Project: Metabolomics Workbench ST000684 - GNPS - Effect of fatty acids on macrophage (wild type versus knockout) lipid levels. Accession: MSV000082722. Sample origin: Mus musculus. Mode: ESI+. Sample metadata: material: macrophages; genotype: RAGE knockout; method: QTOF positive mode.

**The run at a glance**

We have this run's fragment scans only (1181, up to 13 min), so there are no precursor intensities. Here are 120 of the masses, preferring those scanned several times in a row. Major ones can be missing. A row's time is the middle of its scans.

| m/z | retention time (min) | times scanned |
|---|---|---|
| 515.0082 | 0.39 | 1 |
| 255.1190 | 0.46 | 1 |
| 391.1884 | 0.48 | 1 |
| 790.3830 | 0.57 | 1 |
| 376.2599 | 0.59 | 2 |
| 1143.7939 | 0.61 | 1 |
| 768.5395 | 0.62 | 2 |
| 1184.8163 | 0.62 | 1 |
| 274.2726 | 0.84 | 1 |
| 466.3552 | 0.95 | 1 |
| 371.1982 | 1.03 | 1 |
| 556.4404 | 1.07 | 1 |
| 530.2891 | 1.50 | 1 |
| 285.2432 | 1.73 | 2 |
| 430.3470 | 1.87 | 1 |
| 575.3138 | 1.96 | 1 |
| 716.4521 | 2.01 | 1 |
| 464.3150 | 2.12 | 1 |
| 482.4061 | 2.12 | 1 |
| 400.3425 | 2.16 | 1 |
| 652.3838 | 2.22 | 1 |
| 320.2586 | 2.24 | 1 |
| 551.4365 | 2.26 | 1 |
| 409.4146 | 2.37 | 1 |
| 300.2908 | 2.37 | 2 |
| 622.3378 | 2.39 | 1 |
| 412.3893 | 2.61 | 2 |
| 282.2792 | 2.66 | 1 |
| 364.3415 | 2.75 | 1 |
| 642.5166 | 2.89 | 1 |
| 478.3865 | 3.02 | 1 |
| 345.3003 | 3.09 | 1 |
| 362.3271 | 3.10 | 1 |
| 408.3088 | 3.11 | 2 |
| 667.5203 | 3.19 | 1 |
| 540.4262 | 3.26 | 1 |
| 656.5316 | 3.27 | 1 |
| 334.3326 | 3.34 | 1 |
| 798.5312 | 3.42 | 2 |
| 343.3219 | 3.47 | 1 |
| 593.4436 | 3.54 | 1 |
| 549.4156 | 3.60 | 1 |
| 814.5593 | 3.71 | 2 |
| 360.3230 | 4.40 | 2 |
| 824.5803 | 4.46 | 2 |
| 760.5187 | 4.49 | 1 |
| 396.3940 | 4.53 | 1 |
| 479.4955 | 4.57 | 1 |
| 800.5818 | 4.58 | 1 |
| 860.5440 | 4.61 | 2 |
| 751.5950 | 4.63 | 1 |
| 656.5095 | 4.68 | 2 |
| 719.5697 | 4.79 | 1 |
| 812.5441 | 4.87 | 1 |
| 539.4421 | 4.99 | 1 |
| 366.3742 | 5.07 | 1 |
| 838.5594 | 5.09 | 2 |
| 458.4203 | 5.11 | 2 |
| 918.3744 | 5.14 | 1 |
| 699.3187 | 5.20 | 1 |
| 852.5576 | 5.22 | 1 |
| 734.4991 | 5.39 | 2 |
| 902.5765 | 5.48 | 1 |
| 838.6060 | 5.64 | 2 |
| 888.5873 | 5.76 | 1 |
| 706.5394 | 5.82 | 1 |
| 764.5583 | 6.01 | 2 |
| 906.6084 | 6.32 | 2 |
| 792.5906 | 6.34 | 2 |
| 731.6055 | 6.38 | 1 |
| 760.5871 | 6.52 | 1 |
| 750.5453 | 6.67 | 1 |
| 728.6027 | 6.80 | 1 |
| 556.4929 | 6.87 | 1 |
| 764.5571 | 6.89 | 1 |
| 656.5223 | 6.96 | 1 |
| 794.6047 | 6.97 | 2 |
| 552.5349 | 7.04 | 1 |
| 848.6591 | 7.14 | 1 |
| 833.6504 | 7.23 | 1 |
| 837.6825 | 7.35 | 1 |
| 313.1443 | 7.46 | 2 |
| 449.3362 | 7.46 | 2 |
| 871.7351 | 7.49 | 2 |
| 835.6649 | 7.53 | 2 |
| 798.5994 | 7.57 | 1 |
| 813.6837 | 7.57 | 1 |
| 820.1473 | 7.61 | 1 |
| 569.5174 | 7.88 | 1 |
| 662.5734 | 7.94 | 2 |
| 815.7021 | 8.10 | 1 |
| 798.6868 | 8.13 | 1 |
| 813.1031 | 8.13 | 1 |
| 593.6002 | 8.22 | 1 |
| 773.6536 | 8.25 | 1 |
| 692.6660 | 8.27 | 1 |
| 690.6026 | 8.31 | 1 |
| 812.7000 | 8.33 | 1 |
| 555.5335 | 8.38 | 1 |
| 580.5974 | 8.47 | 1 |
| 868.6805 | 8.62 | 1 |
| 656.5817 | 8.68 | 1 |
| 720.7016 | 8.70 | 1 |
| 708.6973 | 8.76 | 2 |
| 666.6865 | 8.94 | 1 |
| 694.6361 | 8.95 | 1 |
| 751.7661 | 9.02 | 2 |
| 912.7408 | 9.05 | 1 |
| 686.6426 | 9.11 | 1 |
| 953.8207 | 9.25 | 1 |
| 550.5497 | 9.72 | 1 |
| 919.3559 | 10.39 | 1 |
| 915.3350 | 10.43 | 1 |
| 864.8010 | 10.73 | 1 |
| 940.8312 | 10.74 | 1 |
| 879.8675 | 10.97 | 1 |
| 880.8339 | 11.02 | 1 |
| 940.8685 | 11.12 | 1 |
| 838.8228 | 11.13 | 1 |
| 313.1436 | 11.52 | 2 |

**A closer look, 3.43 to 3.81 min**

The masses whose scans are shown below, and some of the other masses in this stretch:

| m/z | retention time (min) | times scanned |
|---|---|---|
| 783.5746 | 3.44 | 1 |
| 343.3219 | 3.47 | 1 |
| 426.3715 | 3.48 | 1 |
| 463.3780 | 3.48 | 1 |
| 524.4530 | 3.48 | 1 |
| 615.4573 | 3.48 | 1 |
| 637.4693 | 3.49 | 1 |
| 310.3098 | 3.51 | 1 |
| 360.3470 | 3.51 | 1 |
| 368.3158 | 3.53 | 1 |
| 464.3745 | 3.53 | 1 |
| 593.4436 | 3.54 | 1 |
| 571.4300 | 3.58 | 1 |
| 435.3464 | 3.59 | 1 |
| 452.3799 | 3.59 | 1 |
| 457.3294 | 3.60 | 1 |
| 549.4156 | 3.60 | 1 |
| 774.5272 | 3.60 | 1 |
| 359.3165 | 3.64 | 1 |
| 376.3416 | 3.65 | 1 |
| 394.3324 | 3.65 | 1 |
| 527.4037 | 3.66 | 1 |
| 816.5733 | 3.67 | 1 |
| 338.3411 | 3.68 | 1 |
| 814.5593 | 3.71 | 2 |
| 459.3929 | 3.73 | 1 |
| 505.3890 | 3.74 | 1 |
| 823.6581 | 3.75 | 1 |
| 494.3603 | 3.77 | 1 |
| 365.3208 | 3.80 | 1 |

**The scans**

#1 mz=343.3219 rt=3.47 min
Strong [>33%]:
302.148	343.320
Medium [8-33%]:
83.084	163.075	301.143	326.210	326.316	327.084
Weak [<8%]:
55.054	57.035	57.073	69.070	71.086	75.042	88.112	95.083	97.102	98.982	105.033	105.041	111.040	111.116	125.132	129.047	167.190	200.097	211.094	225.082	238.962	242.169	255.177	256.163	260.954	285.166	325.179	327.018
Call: The ion is C21H43O3+. This scan alone may not settle the call. Some main peaks are unassigned, so the spectrum may be mixed.

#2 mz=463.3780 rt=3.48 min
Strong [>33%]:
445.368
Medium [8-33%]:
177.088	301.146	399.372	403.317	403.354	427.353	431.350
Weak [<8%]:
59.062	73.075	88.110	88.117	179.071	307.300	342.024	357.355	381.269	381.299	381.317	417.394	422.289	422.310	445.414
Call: Precursor loses H2O to 445.368, CH4O to 431.350. No confident formula. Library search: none.

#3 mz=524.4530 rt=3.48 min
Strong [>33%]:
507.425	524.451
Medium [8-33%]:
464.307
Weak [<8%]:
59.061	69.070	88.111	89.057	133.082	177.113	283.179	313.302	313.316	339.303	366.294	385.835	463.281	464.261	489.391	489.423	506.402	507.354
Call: Precursor loses NH3 to 507.425. By mass alone: 59.061 C2H7N2+. No confident formula. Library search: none.

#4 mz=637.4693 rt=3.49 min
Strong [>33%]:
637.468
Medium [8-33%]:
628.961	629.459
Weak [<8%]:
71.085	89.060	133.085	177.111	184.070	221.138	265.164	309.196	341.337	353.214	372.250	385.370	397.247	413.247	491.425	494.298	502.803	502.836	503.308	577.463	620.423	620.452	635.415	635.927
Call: By mass alone: 89.060 C4H9O2+, 71.085 C5H11+. Often a marker: 89.060 (polyethylene glycol unit); isomers are possible. No confident formula. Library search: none.

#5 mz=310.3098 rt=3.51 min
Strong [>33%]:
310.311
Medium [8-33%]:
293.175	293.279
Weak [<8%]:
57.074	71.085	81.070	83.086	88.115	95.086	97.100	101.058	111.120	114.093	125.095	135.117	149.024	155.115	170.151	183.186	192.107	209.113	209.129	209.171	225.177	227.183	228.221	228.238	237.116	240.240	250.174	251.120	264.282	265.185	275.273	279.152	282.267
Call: Tentative composition C20H40NO+. This scan alone may not settle the call.

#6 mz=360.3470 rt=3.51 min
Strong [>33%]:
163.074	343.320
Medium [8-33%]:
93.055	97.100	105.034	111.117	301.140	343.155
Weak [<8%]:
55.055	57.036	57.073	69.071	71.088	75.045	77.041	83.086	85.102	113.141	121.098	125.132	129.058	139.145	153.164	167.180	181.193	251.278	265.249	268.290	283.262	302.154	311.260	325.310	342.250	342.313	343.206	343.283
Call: Tentative composition C21H46NO3+. This ion alone may not settle the call.

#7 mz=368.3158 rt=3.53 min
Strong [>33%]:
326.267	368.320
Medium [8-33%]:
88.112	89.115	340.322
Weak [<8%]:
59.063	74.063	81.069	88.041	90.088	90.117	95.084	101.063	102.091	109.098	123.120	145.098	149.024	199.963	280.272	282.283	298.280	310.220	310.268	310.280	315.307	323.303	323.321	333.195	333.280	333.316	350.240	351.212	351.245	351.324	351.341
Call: Precursor loses CO to 340.322, C3H6 to 326.267. Formula candidates: C22H42NO3+, score 0.55. The first would be C22H41NO3 as [M+H]+. Under C22H42NO3+: fragment formulas: 340.322 C21H42NO2+, 333.280 C22H37O2+, 326.267 C19H36NO3+, 102.091 C5H12NO+, 88.112 C5H14N+, 81.069 C6H9+. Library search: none.

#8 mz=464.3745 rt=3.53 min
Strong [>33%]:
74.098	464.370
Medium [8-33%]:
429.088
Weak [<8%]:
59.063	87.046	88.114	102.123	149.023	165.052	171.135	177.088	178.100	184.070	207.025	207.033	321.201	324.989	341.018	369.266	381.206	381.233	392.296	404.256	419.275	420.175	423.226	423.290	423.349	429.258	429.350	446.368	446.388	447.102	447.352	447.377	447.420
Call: Reads as siloxane background ion. This scan alone may not settle the call. Confidence 0.90.

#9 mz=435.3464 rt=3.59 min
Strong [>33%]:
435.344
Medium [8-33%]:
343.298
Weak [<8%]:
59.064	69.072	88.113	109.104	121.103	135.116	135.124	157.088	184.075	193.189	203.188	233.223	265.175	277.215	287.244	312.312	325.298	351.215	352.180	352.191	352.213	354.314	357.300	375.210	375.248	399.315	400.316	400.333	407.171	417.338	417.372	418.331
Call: Tentative composition C27H47O4+.

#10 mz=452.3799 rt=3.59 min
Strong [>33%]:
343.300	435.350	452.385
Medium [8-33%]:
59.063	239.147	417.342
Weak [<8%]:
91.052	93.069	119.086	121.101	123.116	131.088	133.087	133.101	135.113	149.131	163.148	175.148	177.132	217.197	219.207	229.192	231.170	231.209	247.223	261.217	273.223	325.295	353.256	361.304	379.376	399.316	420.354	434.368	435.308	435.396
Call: Precursor loses H2O + NH3 to 417.342. By mass alone: 121.101 C9H13+. No confident formula. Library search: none.

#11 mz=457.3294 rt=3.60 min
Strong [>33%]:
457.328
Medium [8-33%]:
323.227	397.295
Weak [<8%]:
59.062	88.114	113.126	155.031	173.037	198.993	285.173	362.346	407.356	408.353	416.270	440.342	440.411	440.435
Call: Tentative composition C27H46NaO4+. This ion alone may not settle the call.

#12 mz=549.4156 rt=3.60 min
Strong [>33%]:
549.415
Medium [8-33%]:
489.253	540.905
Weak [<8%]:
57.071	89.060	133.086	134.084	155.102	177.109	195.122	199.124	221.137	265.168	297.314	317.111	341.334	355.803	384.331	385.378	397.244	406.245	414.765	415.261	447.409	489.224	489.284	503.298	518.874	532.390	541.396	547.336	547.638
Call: Precursor loses NH3 to 532.390. By mass alone: 89.060 C4H9O2+. Often a marker: 89.060 (polyethylene glycol unit); isomers are possible. No confident formula. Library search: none.

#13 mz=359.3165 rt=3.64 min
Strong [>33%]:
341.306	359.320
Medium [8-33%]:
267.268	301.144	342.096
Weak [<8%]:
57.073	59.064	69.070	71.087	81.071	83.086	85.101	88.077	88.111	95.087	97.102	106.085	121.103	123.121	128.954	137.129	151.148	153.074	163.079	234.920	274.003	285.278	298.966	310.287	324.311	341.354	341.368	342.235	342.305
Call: Probably MG 18:0, C21H42O4, as [M+H]+. This scan alone may not settle the call. Confidence 0.70.
Fragment ions: 267.268: C18H35O+ (loss of C3H8O3); 285.278: C18H37O2+ (loss of C3H6O2); 341.306: C21H41O3+ (loss of H2O); 359.320: C21H43O4+ (precursor)

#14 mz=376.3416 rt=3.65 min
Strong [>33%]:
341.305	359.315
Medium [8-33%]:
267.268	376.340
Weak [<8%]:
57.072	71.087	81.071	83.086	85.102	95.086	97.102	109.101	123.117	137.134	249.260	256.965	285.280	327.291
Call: Elutes with scan 13, and the two masses fit one molecule, C21H42O4, as [M+H]+ there and [M+NH4]+ here. The ion is then C21H46NO4+.
Fragment ions: 267.268: C18H35O+; 285.280: C18H37O2+ (loss of C3H9NO2); 341.305: C21H41O3+ (loss of H2O + NH3); 359.315: C21H43O4+ (loss of NH3); 376.340: C21H46NO4+ (precursor)

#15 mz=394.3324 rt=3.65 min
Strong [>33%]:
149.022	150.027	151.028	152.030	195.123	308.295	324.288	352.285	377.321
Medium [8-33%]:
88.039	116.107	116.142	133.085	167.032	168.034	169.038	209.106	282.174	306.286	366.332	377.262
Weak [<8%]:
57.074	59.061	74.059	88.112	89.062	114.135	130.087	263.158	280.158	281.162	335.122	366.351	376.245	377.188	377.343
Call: Precursor loses C3H6 to 352.285. By mass alone: 88.039 C3H6NO2+, 59.061 C2H7N2+. No confident formula. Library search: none.

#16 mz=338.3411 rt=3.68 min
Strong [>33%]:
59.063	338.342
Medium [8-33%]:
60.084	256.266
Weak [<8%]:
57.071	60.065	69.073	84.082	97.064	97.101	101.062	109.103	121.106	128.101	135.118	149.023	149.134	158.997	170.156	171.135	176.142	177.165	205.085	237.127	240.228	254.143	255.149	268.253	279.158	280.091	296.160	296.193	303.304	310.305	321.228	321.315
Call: Precursor loses NH3 to 321.315, H2O + NH3 to 303.304. No confident formula. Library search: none.

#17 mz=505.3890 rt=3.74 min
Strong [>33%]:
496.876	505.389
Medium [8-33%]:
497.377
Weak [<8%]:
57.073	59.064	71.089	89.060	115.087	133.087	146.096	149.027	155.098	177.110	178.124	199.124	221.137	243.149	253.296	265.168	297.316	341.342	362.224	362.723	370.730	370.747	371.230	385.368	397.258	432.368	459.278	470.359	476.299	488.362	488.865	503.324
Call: Precursor loses NH3 to 488.362. By mass alone: 133.087 C6H13O3+, 89.060 C4H9O2+. Often a marker: 133.087 (polyethylene glycol unit), 89.060 (polyethylene glycol unit); isomers are possible. No confident formula. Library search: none.

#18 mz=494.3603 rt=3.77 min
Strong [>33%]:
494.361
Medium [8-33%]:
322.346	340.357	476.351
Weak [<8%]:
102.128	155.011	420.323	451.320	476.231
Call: [M+H]+ of LPE O-20:1, C25H52NO6P. Confidence 0.91.
Fragment ions: 322.346: C22H44N+; 340.357: C22H46NO+; 420.323: C22H47NO4P+ (loss of C3H6O2); 451.320: C23H48O6P+ (loss of C2H5N); 476.351: C25H51NO5P+ (loss of H2O); 494.361: C25H53NO6P+ (precursor)

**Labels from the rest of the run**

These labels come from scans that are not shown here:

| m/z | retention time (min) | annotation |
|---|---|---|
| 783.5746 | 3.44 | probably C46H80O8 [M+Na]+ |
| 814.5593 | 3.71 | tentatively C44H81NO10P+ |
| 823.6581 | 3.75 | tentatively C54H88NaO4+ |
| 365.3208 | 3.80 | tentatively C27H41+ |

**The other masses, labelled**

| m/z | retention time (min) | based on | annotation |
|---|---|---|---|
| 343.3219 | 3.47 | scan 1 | probably C21H43O3+ (the spectrum may be mixed) |
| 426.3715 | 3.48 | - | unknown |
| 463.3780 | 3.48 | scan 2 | unknown |
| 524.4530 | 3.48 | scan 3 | unknown |
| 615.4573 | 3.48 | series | likely a PEG-type polymer or detergent, in a series 44.026 Da apart in neutral mass |
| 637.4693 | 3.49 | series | likely a PEG-type polymer or detergent, in a series 44.026 Da apart in neutral mass |
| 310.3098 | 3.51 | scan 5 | tentatively C20H40NO+ |
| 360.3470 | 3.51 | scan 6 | tentatively C21H46NO3+ |
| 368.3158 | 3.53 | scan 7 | unknown |
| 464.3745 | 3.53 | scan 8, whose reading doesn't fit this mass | unknown |
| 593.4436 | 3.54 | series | likely a PEG-type polymer or detergent, in a series 44.026 Da apart in neutral mass |
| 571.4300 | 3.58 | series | likely a PEG-type polymer or detergent, in a series 44.026 Da apart in neutral mass |
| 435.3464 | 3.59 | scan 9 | tentatively C27H47O4+ |
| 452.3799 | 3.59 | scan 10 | unknown |
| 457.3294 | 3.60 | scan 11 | tentatively C27H46NaO4+ |
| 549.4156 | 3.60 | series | likely a PEG-type polymer or detergent, in a series 44.026 Da apart in neutral mass |
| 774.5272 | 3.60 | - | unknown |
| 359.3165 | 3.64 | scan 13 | likely MG 18:0, C21H42O4 [M+H]+ |
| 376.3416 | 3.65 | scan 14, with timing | probably [M+NH4]+ of the molecule that gives 359.3165 (likely MG 18:0) |
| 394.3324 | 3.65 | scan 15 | unknown |
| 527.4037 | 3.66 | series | likely a PEG-type polymer or detergent, in a series 44.026 Da apart in neutral mass |
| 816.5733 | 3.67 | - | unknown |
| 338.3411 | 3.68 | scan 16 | unknown |
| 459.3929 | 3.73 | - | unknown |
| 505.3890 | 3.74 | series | likely a PEG-type polymer or detergent, in a series 44.026 Da apart in neutral mass |
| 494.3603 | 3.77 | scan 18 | LPE O-20:1, C25H52NO6P [M+H]+ |

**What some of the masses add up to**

- At 3.64 min, 2 masses probably come from one molecule, likely MG 18:0 (C21H42O4): 359.3165 [M+H]+ and 376.3416 [M+NH4]+.